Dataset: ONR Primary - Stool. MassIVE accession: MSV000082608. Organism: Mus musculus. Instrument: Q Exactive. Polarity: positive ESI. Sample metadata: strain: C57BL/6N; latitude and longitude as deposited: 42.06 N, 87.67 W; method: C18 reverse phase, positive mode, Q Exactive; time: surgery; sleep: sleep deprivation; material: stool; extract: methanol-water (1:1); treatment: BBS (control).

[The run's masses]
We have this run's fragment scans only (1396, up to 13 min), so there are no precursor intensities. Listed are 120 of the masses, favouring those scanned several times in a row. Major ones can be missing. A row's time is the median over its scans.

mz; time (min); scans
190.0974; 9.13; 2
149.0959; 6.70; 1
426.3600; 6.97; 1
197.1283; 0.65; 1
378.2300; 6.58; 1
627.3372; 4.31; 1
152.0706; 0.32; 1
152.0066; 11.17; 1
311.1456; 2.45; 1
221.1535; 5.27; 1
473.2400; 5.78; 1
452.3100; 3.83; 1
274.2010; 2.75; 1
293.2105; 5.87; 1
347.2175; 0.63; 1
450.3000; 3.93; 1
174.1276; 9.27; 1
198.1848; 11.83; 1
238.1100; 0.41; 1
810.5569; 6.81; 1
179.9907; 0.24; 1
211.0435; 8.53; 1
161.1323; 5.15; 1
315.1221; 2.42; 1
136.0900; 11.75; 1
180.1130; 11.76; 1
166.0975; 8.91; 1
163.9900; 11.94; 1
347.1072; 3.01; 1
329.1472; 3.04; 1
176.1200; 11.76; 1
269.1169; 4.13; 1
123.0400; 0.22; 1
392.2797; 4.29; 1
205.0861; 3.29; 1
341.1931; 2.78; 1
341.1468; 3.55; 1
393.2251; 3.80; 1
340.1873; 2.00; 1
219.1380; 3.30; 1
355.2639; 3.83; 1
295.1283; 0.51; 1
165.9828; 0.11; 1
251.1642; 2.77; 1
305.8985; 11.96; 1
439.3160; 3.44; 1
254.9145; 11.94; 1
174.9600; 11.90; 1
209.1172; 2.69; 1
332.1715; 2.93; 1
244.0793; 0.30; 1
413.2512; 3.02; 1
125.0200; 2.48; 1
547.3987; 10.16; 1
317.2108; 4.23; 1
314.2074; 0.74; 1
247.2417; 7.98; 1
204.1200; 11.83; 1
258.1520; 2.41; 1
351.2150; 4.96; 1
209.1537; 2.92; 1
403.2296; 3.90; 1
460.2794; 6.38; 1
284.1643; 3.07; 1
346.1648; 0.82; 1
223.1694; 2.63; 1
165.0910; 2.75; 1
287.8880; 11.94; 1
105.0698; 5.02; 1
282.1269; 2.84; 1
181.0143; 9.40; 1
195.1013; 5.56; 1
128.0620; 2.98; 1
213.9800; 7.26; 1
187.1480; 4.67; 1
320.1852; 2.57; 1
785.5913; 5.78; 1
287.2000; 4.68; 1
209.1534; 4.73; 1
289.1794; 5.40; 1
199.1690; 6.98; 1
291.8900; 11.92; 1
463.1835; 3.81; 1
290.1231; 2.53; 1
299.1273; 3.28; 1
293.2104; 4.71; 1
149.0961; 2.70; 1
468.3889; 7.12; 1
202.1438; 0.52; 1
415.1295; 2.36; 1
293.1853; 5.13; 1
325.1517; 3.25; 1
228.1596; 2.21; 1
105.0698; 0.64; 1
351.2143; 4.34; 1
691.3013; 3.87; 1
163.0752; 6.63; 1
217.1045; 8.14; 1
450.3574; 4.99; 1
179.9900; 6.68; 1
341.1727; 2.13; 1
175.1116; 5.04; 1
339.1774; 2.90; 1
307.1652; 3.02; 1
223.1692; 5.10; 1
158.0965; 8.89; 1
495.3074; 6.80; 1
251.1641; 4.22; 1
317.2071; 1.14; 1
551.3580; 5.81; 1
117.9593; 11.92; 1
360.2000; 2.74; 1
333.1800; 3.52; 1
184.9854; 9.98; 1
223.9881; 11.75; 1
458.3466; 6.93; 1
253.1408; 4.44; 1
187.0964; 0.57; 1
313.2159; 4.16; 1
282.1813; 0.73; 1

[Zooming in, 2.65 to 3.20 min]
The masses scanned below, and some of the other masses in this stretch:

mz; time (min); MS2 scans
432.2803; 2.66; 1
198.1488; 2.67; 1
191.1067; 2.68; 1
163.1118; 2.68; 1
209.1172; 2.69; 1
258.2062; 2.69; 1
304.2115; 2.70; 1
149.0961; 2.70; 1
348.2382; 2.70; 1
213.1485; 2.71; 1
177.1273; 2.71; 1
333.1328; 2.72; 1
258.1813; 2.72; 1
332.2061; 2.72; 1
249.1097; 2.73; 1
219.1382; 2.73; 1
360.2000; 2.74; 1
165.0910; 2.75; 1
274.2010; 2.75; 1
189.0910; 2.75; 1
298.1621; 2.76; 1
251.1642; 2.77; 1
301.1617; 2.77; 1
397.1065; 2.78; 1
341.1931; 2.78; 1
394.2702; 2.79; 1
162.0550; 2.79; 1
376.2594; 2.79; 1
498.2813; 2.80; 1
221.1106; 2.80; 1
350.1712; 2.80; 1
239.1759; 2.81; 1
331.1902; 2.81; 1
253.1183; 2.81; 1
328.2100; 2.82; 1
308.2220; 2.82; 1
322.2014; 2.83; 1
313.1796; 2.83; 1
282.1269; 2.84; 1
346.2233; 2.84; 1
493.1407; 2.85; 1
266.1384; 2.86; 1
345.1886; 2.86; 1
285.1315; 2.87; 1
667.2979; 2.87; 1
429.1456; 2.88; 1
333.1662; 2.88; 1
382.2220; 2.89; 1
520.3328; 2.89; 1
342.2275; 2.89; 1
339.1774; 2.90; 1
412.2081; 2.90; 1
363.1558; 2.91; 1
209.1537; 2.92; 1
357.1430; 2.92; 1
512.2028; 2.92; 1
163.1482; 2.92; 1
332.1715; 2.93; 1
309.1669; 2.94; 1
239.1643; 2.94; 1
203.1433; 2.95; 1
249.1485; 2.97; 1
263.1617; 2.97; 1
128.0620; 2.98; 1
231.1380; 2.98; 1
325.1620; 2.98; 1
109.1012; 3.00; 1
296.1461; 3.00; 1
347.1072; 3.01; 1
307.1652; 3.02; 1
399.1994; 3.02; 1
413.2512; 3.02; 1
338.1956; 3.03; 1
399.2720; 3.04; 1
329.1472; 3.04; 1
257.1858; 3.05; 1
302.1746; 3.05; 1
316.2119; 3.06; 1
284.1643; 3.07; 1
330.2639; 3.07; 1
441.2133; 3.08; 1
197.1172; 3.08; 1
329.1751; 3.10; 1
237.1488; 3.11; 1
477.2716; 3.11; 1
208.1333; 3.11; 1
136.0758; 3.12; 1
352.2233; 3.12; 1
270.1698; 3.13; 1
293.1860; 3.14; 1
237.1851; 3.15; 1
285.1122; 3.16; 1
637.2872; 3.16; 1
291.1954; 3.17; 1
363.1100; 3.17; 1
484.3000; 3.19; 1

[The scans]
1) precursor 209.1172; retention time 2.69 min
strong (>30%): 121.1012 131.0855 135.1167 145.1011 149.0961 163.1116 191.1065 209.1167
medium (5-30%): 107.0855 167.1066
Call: Losses from the precursor: H2O to 191.1065, CH2O2 to 163.1116, C2H4O2 to 149.0961, CH2O2 + H2O to 145.1011. [M+H-H2O]+ of C12H18O4; a weak lead is 12-hydroxyjasmonic acid, O=C(O)CC1CCC(=O)C1CC=CCCO or something close to it.
Ranked candidates for C12H18O4 [M+H-H2O]+: 22% 12-hydroxyjasmonic acid, O=C(O)CC1CCC(=O)C1CC=CCCO; 6% 4'-hydroxyjasmonic acid, CC(O)C=CCC1C(=O)CCC1CC(=O)O; 72% something else

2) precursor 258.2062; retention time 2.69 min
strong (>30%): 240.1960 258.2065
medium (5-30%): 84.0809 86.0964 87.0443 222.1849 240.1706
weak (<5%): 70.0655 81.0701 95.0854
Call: Losses from the precursor: H2O to 240.1960, 2 H2O to 222.1849. Likely formula C14H27NO3 ([M+H]+, ion C14H28NO3+).
Ranked candidates for C14H27NO3 [M+H]+: 13% CC1NC(CCCCCCCC(=O)O)CCC1O; 87% something else

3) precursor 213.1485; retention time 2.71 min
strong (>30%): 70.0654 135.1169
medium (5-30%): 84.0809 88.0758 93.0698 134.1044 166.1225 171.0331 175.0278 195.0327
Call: Fragments with one fitting formula: 166.1225 C10H16NO+, 135.1169 C10H15+, 93.0698 C7H9+. Formula: undetermined. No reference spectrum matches.

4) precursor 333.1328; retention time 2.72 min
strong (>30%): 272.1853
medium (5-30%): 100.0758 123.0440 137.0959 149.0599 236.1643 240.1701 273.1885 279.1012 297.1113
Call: Losses from the precursor: 2 H2O to 297.1113, 3 H2O to 279.1012. Likely formula C18H20O6 ([M+H]+, ion C18H21O6+).

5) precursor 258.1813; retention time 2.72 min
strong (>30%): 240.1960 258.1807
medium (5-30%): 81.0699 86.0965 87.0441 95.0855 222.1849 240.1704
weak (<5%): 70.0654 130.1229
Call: Losses from the precursor: H2O to 240.1704. Fragments with one fitting formula: 130.1229 C7H16NO+, 95.0855 C7H11+, 87.0441 C4H7O2+, 86.0965 C5H12N+, 81.0699 C6H9+. Formula: undetermined. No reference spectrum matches.

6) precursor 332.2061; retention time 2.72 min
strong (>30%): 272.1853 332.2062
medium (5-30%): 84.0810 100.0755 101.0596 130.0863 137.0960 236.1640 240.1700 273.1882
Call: Losses from the precursor: C2H4O2 to 272.1853. Likely formula C16H29NO6 ([M+H]+, ion C16H30NO6+).

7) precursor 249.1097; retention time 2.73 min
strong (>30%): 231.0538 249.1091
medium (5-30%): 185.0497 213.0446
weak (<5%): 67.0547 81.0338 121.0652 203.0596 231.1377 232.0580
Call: Ion formula C12H18NaO4+; adduct and structure open. Another ion of the same compound would help confirm this.

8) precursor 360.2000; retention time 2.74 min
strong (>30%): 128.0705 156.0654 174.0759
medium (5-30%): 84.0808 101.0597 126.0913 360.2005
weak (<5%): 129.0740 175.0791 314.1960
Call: Likely formula C17H29NO7 ([M+H]+, ion C17H30NO7+). Class: Carboxylic acids and derivatives.

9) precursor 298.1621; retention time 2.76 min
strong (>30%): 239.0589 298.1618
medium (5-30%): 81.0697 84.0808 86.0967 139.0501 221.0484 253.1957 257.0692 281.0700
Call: Best ion formula, uncertain: C13H25NNaO5+. Another ion of the same compound would help confirm this.

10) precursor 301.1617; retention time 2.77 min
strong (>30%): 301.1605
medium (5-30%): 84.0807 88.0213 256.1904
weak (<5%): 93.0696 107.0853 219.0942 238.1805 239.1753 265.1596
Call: Fragments with one fitting formula: 107.0853 C8H11+, 93.0696 C7H9+, 84.0807 C5H10N+. Formula: undetermined. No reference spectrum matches.

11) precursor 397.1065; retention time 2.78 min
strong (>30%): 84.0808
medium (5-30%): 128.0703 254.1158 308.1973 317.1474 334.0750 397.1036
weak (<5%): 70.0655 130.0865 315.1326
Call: Fragments with one fitting formula: 128.0703 C6H10NO2+, 84.0808 C5H10N+. Tentative formulas, best first: C17H21N2O7S+ 0.42. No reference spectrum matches.

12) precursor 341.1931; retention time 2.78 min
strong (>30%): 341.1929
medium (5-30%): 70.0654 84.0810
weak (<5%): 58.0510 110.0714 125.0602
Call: Fragments with one fitting formula: 125.0602 C7H9O2+, 110.0714 C5H8N3+, 84.0810 C5H10N+, 70.0654 C4H8N+. Tentative formulas, best first: C14H25N6O4+ 0.30. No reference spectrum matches.

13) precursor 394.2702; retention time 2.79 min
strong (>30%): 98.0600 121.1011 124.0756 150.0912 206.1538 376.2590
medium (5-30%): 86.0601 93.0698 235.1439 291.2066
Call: Best ion formula, uncertain: C21H36N3O4+.

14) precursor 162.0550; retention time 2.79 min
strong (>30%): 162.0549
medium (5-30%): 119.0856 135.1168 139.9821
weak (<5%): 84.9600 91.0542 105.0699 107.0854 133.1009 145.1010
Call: Best ion formula, uncertain: C9H8NO2+.

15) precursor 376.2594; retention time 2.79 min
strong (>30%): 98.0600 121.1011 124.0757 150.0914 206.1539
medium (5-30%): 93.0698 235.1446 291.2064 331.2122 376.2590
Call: Best ion formula, uncertain: C21H34N3O3+. Another ion of the same compound would help confirm this.

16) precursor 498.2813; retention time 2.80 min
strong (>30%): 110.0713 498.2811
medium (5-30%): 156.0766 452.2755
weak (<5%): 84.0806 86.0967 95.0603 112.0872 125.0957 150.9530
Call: Losses from the precursor: CH2O2 to 452.2755. Best ion formula, uncertain: C24H40N3O8+. Class: Carboxylic acids and derivatives. This scan alone may not settle the call.

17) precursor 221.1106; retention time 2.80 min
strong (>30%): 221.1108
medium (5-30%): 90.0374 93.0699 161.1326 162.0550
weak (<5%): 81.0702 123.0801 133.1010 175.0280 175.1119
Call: Ion formula C12H17N2S+; adduct and structure open. Class: Benzene and substituted derivatives.

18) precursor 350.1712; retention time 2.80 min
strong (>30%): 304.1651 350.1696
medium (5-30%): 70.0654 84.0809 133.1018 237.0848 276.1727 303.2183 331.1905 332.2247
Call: Losses from the precursor: CH2O2 to 304.1651. Fragments with one fitting formula: 133.1018 C10H13+, 84.0809 C5H10N+, 70.0654 C4H8N+. Formula: undetermined. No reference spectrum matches.

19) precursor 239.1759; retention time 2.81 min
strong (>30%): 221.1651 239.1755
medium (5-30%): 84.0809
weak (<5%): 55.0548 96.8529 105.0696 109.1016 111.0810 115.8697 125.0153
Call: Losses from the precursor: H2O to 221.1651. Best ion formula, uncertain: C13H23N2O2+. This scan alone may not settle the call.

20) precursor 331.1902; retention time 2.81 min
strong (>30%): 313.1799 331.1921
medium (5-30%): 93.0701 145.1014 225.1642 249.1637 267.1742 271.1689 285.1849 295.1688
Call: Losses from the precursor: H2O to 313.1799, 2 H2O to 295.1688, CH2O2 to 285.1849, CH2O2 + H2O to 267.1742. Fragments with one fitting formula: 145.1014 C11H13+, 93.0701 C7H9+. Formula: undetermined. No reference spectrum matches.

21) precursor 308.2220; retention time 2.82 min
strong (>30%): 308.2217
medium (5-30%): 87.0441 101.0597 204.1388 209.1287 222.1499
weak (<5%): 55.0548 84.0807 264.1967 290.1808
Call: Ion formula C18H30NO3+; adduct and structure open.
Ranked candidates for C18H31NO4 [M+H-H2O]+: 24% Bisoprolol, CC(C)NCC(O)COc1ccc(COCCOC(C)C)cc1; 76% something else

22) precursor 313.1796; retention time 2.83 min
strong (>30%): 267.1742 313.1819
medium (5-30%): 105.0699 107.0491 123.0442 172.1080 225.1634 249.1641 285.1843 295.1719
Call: Losses from the precursor: CO to 285.1843, CH2O2 to 267.1742, CH2O2 + H2O to 249.1641. Fragments with one fitting formula: 123.0442 C7H7O2+, 107.0491 C7H7O+, 105.0699 C8H9+. Formula: undetermined. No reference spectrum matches.

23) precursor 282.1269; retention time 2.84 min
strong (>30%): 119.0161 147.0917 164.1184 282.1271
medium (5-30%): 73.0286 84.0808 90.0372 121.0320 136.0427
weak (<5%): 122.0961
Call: Fragments with one fitting formula: 164.1184 C9H14N3+, 147.0917 C9H11N2+, 122.0961 C8H12N+, 84.0808 C5H10N+, 73.0286 C3H5O2+. Tentative formulas, best first: C13H20N3O2S+ 0.54. The first would be C13H19N3O2S as [M+H]+. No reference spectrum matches.

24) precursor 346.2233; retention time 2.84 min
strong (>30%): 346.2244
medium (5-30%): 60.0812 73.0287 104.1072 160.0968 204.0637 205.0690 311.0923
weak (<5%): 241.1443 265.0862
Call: Fragments with one fitting formula: 160.0968 C7H14NO3+, 104.1072 C5H14NO+, 73.0287 C3H5O2+, 60.0812 C3H10N+. Formula: undetermined. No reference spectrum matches.

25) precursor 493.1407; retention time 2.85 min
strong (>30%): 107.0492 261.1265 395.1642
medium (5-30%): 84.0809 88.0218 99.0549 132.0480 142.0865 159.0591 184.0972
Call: Losses from the precursor: H3PO4 to 395.1642. Likely formula C19H29N2O9PS ([M+H]+, ion C19H30N2O9PS+). Class: Carboxylic acids and derivatives.
Ranked candidates for C19H29N2O9PS [M+H]+: 19% CC(C)(COP(=O)(O)O)C(O)C(=O)NCCC(=O)NCCSC(=O)Cc1ccc(O)cc1 (in silico); 81% something else

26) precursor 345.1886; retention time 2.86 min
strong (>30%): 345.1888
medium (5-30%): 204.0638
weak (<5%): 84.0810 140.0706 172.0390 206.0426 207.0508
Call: Fragments with one fitting formula: 140.0706 C7H10NO2+, 84.0810 C5H10N+. Formula: undetermined. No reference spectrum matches.

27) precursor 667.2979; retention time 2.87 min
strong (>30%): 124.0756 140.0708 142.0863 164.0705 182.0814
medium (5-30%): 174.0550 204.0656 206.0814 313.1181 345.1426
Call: Fragments with one fitting formula: 142.0863 C7H12NO2+, 140.0708 C7H10NO2+, 124.0756 C7H10NO+. Formula: undetermined. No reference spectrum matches.

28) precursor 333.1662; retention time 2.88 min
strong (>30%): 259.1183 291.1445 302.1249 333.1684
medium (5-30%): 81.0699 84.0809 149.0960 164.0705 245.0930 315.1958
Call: Losses from the precursor: CH5N to 302.1249. Best ion formula, uncertain: C15H21N6O3+. This scan alone may not settle the call.

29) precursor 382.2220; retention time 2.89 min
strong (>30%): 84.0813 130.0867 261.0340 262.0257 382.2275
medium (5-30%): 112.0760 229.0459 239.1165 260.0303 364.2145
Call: Fragments with one fitting formula: 130.0867 C6H12NO2+, 112.0760 C6H10NO+, 84.0813 C5H10N+. Formula: undetermined. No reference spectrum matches.

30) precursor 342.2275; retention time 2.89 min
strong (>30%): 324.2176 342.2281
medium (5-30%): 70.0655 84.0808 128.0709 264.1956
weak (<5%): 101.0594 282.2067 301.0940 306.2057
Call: Ion formula C18H32NO5+; adduct and structure open.

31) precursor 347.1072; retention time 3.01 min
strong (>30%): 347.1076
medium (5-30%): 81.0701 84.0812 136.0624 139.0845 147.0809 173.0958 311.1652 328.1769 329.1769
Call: Fragments with one fitting formula: 84.0812 C5H10N+, 81.0701 C6H9+. Formula: undetermined. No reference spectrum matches.

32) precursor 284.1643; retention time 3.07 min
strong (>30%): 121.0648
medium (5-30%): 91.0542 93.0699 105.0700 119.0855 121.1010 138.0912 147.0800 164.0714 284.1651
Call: Level 3: C18H21NO2 | [M+H]+ | FA 10:4 amide of tyramine or isomer. Compound class: N-acyl amide.

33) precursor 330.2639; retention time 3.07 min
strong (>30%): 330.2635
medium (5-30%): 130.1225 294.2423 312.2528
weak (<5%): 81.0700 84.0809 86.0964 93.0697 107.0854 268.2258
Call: Likely formula C18H35NO4 ([M+H]+, ion C18H36NO4+).

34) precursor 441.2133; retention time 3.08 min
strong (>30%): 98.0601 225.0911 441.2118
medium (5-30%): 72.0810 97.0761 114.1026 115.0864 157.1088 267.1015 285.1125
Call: Likely formula C23H28N4O5 ([M+H]+, ion C23H29N4O5+).
Ranked candidates for C23H28N4O5 [M+H]+: 13% N=C(N)NCCCCNC(=O)C1c2cc(CCC(=O)O)ccc2OC1c1ccc(O)cc1 (in silico); 3% N=C(N)NCCCCNC(=O)C1C(c2ccc(O)cc2)C(C(=O)O)C1c1ccc(O)cc1 (in silico); 84% something else

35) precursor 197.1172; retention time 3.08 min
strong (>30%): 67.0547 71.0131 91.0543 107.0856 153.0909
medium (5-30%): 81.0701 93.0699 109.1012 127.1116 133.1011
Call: Ion formula C11H17O3+; adduct and structure open.

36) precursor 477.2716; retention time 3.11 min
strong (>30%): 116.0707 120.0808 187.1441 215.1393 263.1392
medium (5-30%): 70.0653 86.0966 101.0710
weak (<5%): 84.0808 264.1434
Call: Likely formula C24H36N4O6 ([M+H]+, ion C24H37N4O6+). Class: Polypeptides.
Ranked candidates for C24H36N4O6 [M+H]+: 19% CCC(C)C(NC(=O)C(N)C(C)O)C(=O)NC(Cc1ccccc1)C(=O)N1CCCC1C(=O)O (in silico); 3% CC(C)CC(NC(=O)C(N)C(C)O)C(=O)NC(Cc1ccccc1)C(=O)N1CCCC1C(=O)O (in silico); 78% something else

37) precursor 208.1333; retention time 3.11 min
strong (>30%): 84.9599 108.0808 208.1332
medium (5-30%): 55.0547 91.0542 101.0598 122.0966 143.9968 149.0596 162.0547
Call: Ion formula C12H18NO2+; adduct and structure open.

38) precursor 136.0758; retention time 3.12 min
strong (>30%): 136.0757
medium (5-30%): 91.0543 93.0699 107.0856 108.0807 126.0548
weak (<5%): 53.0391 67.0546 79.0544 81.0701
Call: Ion formula C8H10NO+; adduct and structure open.

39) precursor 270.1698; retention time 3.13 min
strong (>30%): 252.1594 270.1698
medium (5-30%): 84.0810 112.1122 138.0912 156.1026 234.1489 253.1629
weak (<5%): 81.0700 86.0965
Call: Ion formula C14H24NO4+; adduct and structure open.
Ranked candidates for C14H23NO4 [M+H]+: 14% O=C(O)CCCCCCCC(=O)C=CC=NCCO; 3% CCCCCCCC(O)=C1C(=O)C(CCO)N=C1O (in silico); 83% something else

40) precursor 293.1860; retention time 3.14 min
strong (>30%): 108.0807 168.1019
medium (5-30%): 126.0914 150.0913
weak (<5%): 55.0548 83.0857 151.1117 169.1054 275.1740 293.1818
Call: Ion formula C16H25N2O3+; adduct and structure open.

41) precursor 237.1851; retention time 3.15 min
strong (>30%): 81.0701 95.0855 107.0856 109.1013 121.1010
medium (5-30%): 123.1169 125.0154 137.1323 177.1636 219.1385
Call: Likely formula C15H24O2 ([M+H]+, ion C15H25O2+).

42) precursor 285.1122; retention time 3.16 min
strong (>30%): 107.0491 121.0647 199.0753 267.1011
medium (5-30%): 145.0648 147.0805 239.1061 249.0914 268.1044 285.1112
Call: Ion formula C17H17O4+; adduct and structure open.

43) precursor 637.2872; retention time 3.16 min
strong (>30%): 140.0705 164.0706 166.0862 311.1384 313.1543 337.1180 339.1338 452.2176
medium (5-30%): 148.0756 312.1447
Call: Likely formula C33H40N4O9 ([M+H]+, ion C33H41N4O9+). Class: Tetrapyrroles and derivatives.
Ranked candidates for C33H40N4O9 [M+H]+: 6% CC1=C(CCC(=O)O)C(=Cc2[nH]c(CC3NC(=O)C(C(O)CO)=C3C)c(C)c2CCC(=O)O)N=C1C=C1NC(=O)C(C)=C1CCO (in silico); 5% Cc1c(C=O)[nH]c(Cc2[nH]c3c(c2C)C(=O)C(C(=O)O)C3c2[nH]c(CC3NC(=O)C(CO)C3C)c(C)c2CCC(=O)O)c1CCO (in silico); 89% something else

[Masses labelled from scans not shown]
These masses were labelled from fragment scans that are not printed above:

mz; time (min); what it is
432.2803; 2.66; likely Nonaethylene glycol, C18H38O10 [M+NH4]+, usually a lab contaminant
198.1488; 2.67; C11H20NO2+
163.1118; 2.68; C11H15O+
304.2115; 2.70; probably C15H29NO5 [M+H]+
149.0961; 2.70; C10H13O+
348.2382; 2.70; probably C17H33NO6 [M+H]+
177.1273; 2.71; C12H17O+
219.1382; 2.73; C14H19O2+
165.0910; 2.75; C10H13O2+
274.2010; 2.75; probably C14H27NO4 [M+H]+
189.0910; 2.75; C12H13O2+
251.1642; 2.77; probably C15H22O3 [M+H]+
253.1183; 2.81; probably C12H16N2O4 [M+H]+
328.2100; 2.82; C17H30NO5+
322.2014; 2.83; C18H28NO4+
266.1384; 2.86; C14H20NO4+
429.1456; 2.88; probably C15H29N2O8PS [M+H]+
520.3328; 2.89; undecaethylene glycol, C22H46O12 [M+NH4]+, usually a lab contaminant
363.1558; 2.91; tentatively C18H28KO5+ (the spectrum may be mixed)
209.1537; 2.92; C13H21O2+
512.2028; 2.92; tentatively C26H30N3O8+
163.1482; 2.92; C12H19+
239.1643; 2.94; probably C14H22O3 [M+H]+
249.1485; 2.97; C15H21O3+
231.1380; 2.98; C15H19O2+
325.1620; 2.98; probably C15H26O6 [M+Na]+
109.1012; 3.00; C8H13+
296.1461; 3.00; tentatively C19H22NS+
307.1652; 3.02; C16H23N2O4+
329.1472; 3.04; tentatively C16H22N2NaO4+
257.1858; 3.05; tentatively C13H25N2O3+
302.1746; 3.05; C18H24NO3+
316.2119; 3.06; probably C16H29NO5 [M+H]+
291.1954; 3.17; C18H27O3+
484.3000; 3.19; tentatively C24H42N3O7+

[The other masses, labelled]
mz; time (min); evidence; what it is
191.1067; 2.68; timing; probably [M+H-2H2O]+ of the molecule that gives 209.1172 (tentatively 12-hydroxyjasmonic acid or an isomer)
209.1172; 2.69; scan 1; tentatively 12-hydroxyjasmonic acid or an isomer, C12H18O4 [M+H-H2O]+
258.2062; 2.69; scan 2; probably C14H27NO3 [M+H]+
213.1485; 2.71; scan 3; not assigned
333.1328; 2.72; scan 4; probably C18H20O6 [M+H]+
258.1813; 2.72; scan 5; not assigned
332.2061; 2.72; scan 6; probably C16H29NO6 [M+H]+
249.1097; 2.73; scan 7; probably C12H18NaO4+
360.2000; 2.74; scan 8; probably C17H29NO7 [M+H]+
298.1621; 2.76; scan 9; tentatively C13H25NNaO5+
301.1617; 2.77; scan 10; not assigned
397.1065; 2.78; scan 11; not assigned
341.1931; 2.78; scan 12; not assigned
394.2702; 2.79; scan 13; tentatively C21H36N3O4+
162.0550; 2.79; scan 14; tentatively C9H8NO2+
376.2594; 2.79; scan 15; tentatively C21H34N3O3+
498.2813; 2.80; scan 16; tentatively C24H40N3O8+
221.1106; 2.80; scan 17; C12H17N2S+
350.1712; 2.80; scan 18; not assigned
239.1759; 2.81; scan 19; tentatively C13H23N2O2+
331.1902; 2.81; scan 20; not assigned
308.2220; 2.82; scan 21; C18H30NO3+
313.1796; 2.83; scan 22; not assigned
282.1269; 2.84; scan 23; not assigned
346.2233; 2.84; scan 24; not assigned
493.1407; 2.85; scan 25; probably C19H29N2O9PS [M+H]+
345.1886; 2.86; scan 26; not assigned
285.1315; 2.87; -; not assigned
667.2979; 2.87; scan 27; not assigned
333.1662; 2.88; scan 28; tentatively C15H21N6O3+
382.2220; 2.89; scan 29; not assigned
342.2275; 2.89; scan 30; C18H32NO5+
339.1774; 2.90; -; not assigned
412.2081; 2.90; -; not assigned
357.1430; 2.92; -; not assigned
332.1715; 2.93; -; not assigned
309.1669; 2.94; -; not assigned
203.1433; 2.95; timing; probably [M+H-2H2O]+ of the molecule that gives 239.1643 (C14H22O3)
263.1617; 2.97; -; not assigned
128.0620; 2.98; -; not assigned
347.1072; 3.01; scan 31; not assigned
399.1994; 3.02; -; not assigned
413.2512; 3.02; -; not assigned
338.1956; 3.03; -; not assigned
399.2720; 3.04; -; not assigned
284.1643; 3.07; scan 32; tentatively FA 10:4 amide of tyramine or an isomer, C18H21NO2 [M+H]+
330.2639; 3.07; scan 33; probably C18H35NO4 [M+H]+
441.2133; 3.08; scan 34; probably C23H28N4O5 [M+H]+
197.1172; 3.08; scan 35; C11H17O3+
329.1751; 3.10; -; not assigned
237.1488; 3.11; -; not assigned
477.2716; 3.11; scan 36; probably C24H36N4O6 [M+H]+
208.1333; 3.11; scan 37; C12H18NO2+
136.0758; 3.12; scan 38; C8H10NO+
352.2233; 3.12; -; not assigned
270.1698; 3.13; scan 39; C14H24NO4+
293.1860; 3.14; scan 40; C16H25N2O3+
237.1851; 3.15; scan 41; probably C15H24O2 [M+H]+
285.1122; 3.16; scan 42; C17H17O4+
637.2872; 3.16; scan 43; probably C33H40N4O9 [M+H]+
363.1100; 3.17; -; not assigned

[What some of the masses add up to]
- At 2.69 min, 2 masses probably come from one molecule, tentatively 12-hydroxyjasmonic acid or an isomer (C12H18O4): 209.1172 [M+H-H2O]+ and 191.1067 [M+H-2H2O]+.
- At 2.94 min, 2 masses probably come from one molecule, C14H22O3: 239.1643 [M+H]+ and 203.1433 [M+H-2H2O]+.